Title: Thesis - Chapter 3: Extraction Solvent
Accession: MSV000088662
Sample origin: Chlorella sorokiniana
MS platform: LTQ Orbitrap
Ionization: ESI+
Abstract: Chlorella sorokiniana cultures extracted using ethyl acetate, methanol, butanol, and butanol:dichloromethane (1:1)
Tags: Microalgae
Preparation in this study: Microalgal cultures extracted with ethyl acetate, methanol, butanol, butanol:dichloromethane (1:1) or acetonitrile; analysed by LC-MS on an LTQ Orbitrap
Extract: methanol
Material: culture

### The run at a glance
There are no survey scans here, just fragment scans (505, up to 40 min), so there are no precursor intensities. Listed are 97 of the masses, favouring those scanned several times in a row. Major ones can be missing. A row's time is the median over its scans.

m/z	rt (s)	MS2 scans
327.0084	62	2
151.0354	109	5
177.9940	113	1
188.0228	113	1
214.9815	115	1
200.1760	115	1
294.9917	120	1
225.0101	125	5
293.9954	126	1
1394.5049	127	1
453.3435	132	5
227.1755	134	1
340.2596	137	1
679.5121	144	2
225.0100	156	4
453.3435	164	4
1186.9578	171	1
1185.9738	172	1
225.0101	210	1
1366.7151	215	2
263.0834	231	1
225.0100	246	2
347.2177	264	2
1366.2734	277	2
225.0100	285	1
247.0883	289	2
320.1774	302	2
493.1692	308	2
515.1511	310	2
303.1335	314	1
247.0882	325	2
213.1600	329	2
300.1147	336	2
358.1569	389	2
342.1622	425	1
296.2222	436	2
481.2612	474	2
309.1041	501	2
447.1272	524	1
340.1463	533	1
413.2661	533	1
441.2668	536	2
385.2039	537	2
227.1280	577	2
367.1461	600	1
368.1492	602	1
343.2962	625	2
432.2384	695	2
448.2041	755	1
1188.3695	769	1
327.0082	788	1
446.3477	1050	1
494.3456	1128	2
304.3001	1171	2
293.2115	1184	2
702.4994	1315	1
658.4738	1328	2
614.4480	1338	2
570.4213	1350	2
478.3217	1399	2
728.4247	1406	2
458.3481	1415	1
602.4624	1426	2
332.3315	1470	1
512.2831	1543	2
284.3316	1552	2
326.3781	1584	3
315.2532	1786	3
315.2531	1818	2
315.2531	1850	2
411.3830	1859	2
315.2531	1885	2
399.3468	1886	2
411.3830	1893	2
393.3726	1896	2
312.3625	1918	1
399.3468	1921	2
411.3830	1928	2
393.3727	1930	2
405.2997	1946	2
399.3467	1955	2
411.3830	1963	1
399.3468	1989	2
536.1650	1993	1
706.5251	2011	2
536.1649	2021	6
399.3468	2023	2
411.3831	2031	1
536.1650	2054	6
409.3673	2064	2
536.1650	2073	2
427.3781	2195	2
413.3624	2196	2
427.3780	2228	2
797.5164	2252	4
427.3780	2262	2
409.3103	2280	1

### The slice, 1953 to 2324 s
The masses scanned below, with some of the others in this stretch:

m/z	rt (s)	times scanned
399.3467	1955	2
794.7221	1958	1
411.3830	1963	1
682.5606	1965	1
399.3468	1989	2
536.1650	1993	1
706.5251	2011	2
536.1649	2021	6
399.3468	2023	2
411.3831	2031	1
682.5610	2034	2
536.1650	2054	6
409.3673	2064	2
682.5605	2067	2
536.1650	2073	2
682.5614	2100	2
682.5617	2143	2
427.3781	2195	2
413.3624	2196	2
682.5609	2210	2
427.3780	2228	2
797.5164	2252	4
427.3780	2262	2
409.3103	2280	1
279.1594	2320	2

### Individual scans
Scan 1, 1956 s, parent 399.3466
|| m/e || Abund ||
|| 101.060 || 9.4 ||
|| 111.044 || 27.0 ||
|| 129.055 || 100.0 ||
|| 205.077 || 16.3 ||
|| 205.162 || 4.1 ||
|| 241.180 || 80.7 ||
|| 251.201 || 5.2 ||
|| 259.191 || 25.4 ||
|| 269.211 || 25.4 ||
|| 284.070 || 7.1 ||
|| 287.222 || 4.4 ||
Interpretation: [M+H]+ of C24H46O4; a weak lead is 6-O-(2-ethylhexyl) 1-O-(8-methylnonyl) hexanedioate, CCCCC(CC)COC(=O)CCCCC(=O)OCCCCCCCC(C)C or something close to it. Estimated probability 0.50.
Peak formulas, by exact mass: 287.222: C16H31O4+ | 269.211: C16H29O3+ | 259.191: C14H27O4+ | 241.180: C14H25O3+ | 129.055: C6H9O3+ | 111.044: C6H7O2+ | 101.060: C5H9O2+

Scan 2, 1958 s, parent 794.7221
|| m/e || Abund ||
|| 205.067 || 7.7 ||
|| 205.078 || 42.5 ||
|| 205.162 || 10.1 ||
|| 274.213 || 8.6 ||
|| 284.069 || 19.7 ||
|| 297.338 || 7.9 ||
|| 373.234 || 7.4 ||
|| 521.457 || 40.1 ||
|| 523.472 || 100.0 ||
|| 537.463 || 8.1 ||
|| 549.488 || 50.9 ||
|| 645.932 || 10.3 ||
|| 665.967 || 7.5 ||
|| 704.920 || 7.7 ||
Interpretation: [M+NH4]+ of TG 46:1, C49H92O6 (rule-based lipid annotation).
Peak formulas, by exact mass: 549.488: C35H65O4+ | 523.472: C33H63O4+ | 521.457: C33H61O4+

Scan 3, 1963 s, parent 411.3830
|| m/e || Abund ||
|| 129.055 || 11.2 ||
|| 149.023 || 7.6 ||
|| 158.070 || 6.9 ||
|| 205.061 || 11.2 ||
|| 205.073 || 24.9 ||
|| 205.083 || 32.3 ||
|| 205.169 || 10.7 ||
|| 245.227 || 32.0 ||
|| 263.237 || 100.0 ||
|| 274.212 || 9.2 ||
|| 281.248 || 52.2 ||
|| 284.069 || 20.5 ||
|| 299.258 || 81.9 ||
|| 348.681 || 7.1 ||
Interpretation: Likely formula C26H50O3 ([M+H]+, ion C26H51O3+). Some main peaks are unassigned, so the spectrum may be mixed.

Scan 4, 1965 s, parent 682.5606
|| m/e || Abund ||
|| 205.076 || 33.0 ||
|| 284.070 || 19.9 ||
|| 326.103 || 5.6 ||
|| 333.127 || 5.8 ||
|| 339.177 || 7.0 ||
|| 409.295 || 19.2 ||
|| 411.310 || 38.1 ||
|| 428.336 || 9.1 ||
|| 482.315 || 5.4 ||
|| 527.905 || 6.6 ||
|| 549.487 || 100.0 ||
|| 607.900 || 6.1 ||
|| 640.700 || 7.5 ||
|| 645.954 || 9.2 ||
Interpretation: [M+NH4]+ of C40H72O7; a weak lead is CCCCCCCCC=CCCCCCCCC(=O)OCC(COC(=O)O)OC(=O)CCCCCCCC=CCCCCCCCC or something close to it. Estimated probability 0.50. Class: Glycerolipids.
Peak formulas, by exact mass: 549.487: C35H65O4+ | 428.336: C24H46NO5+ | 411.310: C24H43O5+ | 409.295: C24H41O5+

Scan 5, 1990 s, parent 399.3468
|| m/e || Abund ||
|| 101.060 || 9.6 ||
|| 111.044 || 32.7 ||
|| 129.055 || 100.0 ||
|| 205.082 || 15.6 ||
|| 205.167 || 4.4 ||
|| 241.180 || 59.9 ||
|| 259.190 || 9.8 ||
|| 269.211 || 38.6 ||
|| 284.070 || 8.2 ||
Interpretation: [M+H]+ of C24H46O4; a weak lead is 6-O-(2-ethylhexyl) 1-O-(8-methylnonyl) hexanedioate, CCCCC(CC)COC(=O)CCCCC(=O)OCCCCCCCC(C)C or something close to it. Estimated probability 0.50.
Peak formulas, by exact mass: 269.211: C16H29O3+ | 259.190: C14H27O4+ | 241.180: C14H25O3+ | 129.055: C6H9O3+ | 111.044: C6H7O2+ | 101.060: C5H9O2+

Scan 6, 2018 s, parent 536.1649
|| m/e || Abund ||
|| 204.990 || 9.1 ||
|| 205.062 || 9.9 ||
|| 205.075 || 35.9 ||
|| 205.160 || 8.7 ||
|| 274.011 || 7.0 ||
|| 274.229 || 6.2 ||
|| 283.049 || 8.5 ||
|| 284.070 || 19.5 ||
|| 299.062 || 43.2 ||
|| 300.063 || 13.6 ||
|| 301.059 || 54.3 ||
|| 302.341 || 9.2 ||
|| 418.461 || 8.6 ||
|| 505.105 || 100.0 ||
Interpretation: Likely siloxane background ion. A better scan would help confirm this. Estimated probability 0.93.

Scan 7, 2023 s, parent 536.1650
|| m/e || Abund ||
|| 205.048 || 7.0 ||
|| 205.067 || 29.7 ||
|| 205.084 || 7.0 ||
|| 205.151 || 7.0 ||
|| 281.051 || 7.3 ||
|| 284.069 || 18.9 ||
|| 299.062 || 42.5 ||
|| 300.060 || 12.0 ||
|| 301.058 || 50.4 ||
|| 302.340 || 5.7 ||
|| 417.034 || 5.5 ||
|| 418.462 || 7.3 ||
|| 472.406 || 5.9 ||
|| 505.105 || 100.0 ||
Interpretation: Likely siloxane background ion. A better scan would help confirm this. Estimated probability 0.93.

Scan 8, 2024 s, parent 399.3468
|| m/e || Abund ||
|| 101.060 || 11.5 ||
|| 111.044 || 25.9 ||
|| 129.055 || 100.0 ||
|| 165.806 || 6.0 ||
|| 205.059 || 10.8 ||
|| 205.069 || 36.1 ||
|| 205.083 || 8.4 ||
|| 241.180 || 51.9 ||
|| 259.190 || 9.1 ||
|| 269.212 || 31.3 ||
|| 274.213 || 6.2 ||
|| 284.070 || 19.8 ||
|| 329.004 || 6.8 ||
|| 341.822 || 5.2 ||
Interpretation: [M+H]+ of C24H46O4; a weak lead is 6-O-(2-ethylhexyl) 1-O-(8-methylnonyl) hexanedioate, CCCCC(CC)COC(=O)CCCCC(=O)OCCCCCCCC(C)C or something close to it. Estimated probability 0.50. Class: Fatty Acyls.
Peak formulas, by exact mass: 269.212: C16H29O3+ | 259.190: C14H27O4+ | 241.180: C14H25O3+ | 129.055: C6H9O3+ | 111.044: C6H7O2+ | 101.060: C5H9O2+

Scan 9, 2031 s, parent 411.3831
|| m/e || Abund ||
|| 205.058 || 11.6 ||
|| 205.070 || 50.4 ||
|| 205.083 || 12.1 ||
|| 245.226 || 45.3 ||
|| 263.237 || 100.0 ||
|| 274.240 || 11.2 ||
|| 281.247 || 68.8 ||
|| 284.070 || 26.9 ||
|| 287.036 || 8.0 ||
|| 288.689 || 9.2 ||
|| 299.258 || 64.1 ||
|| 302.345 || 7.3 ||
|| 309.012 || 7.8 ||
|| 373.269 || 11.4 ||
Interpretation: Likely formula C26H50O3 ([M+H]+, ion C26H51O3+). Some main peaks are unassigned, so the spectrum may be mixed.

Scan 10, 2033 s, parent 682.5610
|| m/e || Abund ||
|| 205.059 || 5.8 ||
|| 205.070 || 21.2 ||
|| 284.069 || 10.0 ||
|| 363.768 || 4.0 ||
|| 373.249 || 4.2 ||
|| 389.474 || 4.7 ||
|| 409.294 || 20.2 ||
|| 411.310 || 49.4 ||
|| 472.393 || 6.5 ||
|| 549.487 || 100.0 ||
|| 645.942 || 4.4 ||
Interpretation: [M+NH4]+ of C40H72O7; a weak lead is CCCCCCCCC=CCCCCCCCC(=O)OCC(COC(=O)O)OC(=O)CCCCCCCC=CCCCCCCCC or something close to it. Estimated probability 0.50. Class: Glycerolipids.
Peak formulas, by exact mass: 549.487: C35H65O4+ | 411.310: C24H43O5+ | 409.294: C24H41O5+ | 205.070: C8H13O6+

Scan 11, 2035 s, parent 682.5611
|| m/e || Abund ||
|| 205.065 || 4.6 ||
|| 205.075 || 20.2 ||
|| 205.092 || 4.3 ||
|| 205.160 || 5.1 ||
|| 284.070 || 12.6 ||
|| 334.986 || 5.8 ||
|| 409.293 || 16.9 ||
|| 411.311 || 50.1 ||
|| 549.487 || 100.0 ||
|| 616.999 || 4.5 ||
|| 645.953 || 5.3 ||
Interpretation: [M+NH4]+ of C40H72O7; a weak lead is CCCCCCCCC=CCCCCCCCC(=O)OCC(COC(=O)O)OC(=O)CCCCCCCC=CCCCCCCCC or something close to it. Estimated probability 0.50. Class: Glycerolipids.
Peak formulas, by exact mass: 549.487: C35H65O4+ | 411.311: C24H43O5+ | 205.065: C15H9O+

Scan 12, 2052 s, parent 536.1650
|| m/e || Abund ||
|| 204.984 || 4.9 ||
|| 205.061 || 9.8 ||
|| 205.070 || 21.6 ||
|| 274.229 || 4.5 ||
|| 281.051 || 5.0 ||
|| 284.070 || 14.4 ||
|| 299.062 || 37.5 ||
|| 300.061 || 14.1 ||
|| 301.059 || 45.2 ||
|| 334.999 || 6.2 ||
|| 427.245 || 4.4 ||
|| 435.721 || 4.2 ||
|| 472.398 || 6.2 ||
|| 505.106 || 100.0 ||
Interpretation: Likely siloxane background ion. A better scan would help confirm this. Estimated probability 0.93.

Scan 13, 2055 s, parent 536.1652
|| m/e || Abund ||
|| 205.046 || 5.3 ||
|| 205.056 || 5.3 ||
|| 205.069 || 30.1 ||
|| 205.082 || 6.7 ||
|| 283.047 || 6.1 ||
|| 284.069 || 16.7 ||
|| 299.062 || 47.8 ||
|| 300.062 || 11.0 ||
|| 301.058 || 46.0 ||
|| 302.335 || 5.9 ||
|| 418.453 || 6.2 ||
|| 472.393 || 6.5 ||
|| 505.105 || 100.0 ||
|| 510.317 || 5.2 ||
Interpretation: Likely siloxane background ion. A better scan would help confirm this. Estimated probability 0.93.

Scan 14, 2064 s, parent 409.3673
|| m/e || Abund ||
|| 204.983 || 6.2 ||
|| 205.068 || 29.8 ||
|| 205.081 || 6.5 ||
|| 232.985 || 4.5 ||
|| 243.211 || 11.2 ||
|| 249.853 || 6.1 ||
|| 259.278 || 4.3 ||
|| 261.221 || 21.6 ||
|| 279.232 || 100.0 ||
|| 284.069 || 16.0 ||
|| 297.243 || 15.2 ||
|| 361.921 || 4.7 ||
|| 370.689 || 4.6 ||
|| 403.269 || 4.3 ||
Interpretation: Likely formula C26H48O3 ([M+H]+, ion C26H49O3+). Estimated probability 0.81.
Peak formulas, by exact mass: 297.243: C18H33O3+ | 279.232: C18H31O2+

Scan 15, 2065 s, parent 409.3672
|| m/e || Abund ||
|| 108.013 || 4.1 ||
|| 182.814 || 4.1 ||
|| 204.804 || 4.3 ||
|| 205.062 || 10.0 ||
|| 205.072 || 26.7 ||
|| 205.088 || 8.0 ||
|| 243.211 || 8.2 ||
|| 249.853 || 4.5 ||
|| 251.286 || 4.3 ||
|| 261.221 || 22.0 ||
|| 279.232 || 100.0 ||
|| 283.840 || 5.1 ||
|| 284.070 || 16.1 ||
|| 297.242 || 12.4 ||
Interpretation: Likely formula C26H48O3 ([M+H]+, ion C26H49O3+). Estimated probability 0.81.
Peak formulas, by exact mass: 297.242: C18H33O3+ | 279.232: C18H31O2+

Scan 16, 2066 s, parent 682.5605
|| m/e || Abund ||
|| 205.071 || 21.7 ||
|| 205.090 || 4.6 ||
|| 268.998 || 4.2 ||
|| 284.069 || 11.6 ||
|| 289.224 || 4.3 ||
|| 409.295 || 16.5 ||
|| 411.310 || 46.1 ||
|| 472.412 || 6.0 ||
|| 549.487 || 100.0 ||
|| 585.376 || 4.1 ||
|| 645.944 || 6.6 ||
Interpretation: [M+NH4]+ of C40H72O7; a weak lead is CCCCCCCCC=CCCCCCCCC(=O)OCC(COC(=O)O)OC(=O)CCCCCCCC=CCCCCCCCC or something close to it. Estimated probability 0.50.
Peak formulas, by exact mass: 549.487: C35H65O4+ | 411.310: C24H43O5+ | 409.295: C24H41O5+ | 205.071: C8H13O6+

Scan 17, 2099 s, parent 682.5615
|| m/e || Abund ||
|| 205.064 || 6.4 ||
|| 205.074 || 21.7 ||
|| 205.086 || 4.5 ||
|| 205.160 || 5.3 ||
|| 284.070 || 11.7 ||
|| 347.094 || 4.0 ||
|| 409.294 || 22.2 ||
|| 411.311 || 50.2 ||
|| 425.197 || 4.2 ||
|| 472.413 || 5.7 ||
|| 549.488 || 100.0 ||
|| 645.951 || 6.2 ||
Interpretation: [M+NH4]+ of C40H72O7; a weak lead is CCCCCCCCC=CCCCCCCCC(=O)OCC(COC(=O)O)OC(=O)CCCCCCCC=CCCCCCCCC or something close to it. Estimated probability 0.50.
Peak formulas, by exact mass: 549.488: C35H65O4+ | 411.311: C24H43O5+ | 409.294: C24H41O5+ | 205.160: C14H21O+ | 205.086: C12H13O3+ | 205.064: C15H9O+

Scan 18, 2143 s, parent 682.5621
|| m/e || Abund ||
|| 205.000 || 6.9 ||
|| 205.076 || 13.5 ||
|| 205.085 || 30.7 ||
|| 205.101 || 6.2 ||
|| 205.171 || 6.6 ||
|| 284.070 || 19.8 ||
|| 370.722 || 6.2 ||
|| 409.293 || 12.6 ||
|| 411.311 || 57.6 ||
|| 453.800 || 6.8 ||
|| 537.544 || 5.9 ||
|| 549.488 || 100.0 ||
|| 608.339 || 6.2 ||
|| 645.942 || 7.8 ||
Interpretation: [M+NH4]+ of C40H72O7; a weak lead is CCCCCCCCC=CCCCCCCCC(=O)OCC(COC(=O)O)OC(=O)CCCCCCCC=CCCCCCCCC or something close to it. Estimated probability 0.50.
Peak formulas, by exact mass: 549.488: C35H65O4+ | 411.311: C24H43O5+ | 205.101: C16H13+ | 205.085: C12H13O3+

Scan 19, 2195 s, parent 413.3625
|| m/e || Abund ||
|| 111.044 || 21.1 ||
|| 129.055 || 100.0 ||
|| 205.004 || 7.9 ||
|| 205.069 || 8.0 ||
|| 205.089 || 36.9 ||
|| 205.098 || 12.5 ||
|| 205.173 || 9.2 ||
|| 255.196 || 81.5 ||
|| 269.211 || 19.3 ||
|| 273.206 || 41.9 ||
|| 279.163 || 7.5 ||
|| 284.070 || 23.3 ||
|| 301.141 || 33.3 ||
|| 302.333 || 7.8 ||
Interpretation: Likely formula C25H48O4 ([M+H]+, ion C25H49O4+). Estimated probability 0.95.
Possible structures for C25H48O4 [M+H]+ (probability): 6-O-decyl 1-O-nonyl hexanedioate, CCCCCCCCCCOC(=O)CCCCC(=O)OCCCCCCCCC (in silico): 8% | 1-O-decyl 6-O-(3,5,5-trimethylhexyl) hexanedioate, CCCCCCCCCCOC(=O)CCCCC(=O)OCCC(C)CC(C)(C)C: 3% | other: 89%
Peak formulas, by exact mass: 273.206: C15H29O4+ | 269.211: C16H29O3+ | 255.196: C15H27O3+ | 129.055: C6H9O3+ | 111.044: C6H7O2+

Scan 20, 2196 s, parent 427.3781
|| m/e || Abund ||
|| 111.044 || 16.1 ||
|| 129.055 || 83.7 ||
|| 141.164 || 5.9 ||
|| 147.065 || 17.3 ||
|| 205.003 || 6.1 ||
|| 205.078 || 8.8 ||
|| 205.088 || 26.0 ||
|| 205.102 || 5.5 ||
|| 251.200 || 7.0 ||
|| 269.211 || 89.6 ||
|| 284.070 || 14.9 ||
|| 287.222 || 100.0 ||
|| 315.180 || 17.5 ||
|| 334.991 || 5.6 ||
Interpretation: Likely formula C26H50O4 ([M+H]+, ion C26H51O4+). Estimated probability 0.97.
Possible structures for C26H50O4 [M+H]+ (probability): bis(8-methylnonyl) hexanedioate, CC(C)CCCCCCCOC(=O)CCCCC(=O)OCCCCCCCC(C)C: 13% | didecyl hexanedioate, CCCCCCCCCCOC(=O)CCCCC(=O)OCCCCCCCCCC: 4% | CC(C)CCCC(C)CCOC(=O)CCCCC(=O)OCCC(C)CCCC(C)C (in silico): 3% | other: 80%
Peak formulas, by exact mass: 287.222: C16H31O4+ | 269.211: C16H29O3+ | 147.065: C6H11O4+ | 141.164: C10H21+ | 129.055: C6H9O3+ | 111.044: C6H7O2+

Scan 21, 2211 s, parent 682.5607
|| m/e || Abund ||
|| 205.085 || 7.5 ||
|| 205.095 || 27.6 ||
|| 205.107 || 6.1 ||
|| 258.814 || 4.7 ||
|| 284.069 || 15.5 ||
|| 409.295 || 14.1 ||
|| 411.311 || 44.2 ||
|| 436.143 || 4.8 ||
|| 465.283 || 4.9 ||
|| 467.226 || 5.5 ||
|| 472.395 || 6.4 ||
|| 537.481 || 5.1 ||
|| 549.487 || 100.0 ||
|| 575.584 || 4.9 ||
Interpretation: Composition C40H76NO7+; not identified further. Estimated probability 0.94.
Peak formulas, by exact mass: 549.487: C35H65O4+ | 411.311: C24H43O5+ | 409.295: C24H41O5+ | 205.107: C9H17O5+ | 205.085: C12H13O3+

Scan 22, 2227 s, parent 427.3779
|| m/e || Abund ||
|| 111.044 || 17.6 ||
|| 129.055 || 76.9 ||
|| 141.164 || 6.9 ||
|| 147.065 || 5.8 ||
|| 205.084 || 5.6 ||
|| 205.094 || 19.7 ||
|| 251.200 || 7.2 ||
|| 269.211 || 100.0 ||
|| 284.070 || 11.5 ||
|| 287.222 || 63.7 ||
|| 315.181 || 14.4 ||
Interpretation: Likely formula C26H50O4 ([M+H]+, ion C26H51O4+). Estimated probability 0.98. Class: Fatty Acyls.
Possible structures for C26H50O4 [M+H]+ (probability): bis(8-methylnonyl) hexanedioate, CC(C)CCCCCCCOC(=O)CCCCC(=O)OCCCCCCCC(C)C: 21% | didecyl hexanedioate, CCCCCCCCCCOC(=O)CCCCC(=O)OCCCCCCCCCC: 4% | CC(C)CCCC(C)CCOC(=O)CCCCC(=O)OCCC(C)CCCC(C)C (in silico): 3% | other: 72%
Peak formulas, by exact mass: 287.222: C16H31O4+ | 269.211: C16H29O3+ | 147.065: C6H11O4+ | 141.164: C10H21+ | 129.055: C6H9O3+ | 111.044: C6H7O2+

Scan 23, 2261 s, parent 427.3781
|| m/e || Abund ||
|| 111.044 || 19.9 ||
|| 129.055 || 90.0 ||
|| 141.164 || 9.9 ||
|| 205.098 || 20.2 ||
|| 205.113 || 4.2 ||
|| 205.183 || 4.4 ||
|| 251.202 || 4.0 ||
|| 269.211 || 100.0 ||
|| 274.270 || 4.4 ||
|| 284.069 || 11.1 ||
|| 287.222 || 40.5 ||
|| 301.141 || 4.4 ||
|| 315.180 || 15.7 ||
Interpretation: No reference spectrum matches. Ranked ion formulas (unconfirmed): C26H51O4+ 0.78. Top candidate: [M+H]+ of C26H50O4. Assuming C26H51O4+: fragments: 287.222 C16H31O4+, 269.211 C16H29O3+, 141.164 C10H21+, 129.055 C6H9O3+, 111.044 C6H7O2+.

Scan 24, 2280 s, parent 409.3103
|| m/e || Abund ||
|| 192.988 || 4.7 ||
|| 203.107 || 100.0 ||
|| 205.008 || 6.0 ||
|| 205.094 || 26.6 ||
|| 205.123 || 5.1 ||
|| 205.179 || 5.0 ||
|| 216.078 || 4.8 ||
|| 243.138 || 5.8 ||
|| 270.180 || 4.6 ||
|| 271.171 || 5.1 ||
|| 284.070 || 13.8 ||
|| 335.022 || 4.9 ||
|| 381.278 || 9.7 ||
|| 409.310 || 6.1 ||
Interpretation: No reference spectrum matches. Ranked ion formulas (unconfirmed): C28H41O2+ 0.09.

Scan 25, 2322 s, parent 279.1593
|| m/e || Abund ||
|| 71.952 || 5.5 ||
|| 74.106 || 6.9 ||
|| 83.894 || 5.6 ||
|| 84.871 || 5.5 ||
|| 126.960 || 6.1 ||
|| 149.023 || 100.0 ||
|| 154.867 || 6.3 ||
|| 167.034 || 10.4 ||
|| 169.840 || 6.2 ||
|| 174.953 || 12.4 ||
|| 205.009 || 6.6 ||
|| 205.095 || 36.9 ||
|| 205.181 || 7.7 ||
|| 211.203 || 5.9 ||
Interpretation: Likely formula C16H22O4 ([M+H]+, ion C16H23O4+). A better scan would help confirm this. Estimated probability 0.93.
Peak formulas, by exact mass: 167.034: C8H7O4+

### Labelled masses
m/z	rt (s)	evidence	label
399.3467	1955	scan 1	tentatively 6-O-(2-ethylhexyl) 1-O-(8-methylnonyl) hexanedioate or an isomer, C24H46O4 [M+H]+, usually a lab contaminant
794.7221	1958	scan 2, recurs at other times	TG 46:1, C49H92O6 [M+NH4]+ (perhaps background, or a peak's tail)
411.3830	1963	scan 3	probably C26H50O3 [M+H]+ (the spectrum may be mixed)
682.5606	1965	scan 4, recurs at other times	tentatively CCCCCCCCC=CCCCCCCCC(=O)OCC(COC(=O)O)OC(=O)CCCCCCCC=CCCCCCCCC or an isomer, C40H72O7 [M+NH4]+ (perhaps background, or a peak's tail)
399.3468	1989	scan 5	tentatively 6-O-(2-ethylhexyl) 1-O-(8-methylnonyl) hexanedioate or an isomer, C24H46O4 [M+H]+, usually a lab contaminant
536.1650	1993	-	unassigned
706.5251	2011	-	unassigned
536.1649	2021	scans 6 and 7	probably a siloxane background ion
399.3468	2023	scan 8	tentatively 6-O-(2-ethylhexyl) 1-O-(8-methylnonyl) hexanedioate or an isomer, C24H46O4 [M+H]+, usually a lab contaminant
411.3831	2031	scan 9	probably C26H50O3 [M+H]+ (the spectrum may be mixed)
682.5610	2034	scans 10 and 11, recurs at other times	tentatively CCCCCCCCC=CCCCCCCCC(=O)OCC(COC(=O)O)OC(=O)CCCCCCCC=CCCCCCCCC or an isomer, C40H72O7 [M+NH4]+ (perhaps background, or a peak's tail)
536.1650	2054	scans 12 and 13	probably a siloxane background ion
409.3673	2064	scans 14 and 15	probably C26H48O3 [M+H]+
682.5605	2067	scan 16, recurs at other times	tentatively CCCCCCCCC=CCCCCCCCC(=O)OCC(COC(=O)O)OC(=O)CCCCCCCC=CCCCCCCCC or an isomer, C40H72O7 [M+NH4]+ (perhaps background, or a peak's tail)
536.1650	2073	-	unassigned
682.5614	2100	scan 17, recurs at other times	tentatively CCCCCCCCC=CCCCCCCCC(=O)OCC(COC(=O)O)OC(=O)CCCCCCCC=CCCCCCCCC or an isomer, C40H72O7 [M+NH4]+ (perhaps background, or a peak's tail)
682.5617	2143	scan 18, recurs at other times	tentatively CCCCCCCCC=CCCCCCCCC(=O)OCC(COC(=O)O)OC(=O)CCCCCCCC=CCCCCCCCC or an isomer, C40H72O7 [M+NH4]+ (perhaps background, or a peak's tail)
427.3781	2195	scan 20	probably C26H50O4 [M+H]+
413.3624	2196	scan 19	probably C25H48O4 [M+H]+
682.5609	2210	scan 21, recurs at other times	C40H76NO7+ (perhaps background, or a peak's tail)
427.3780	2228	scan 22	probably C26H50O4 [M+H]+
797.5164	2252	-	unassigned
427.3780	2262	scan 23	unassigned
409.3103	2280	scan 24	unassigned
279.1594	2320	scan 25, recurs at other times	probably C16H22O4 [M+H]+ (perhaps background, or a peak's tail)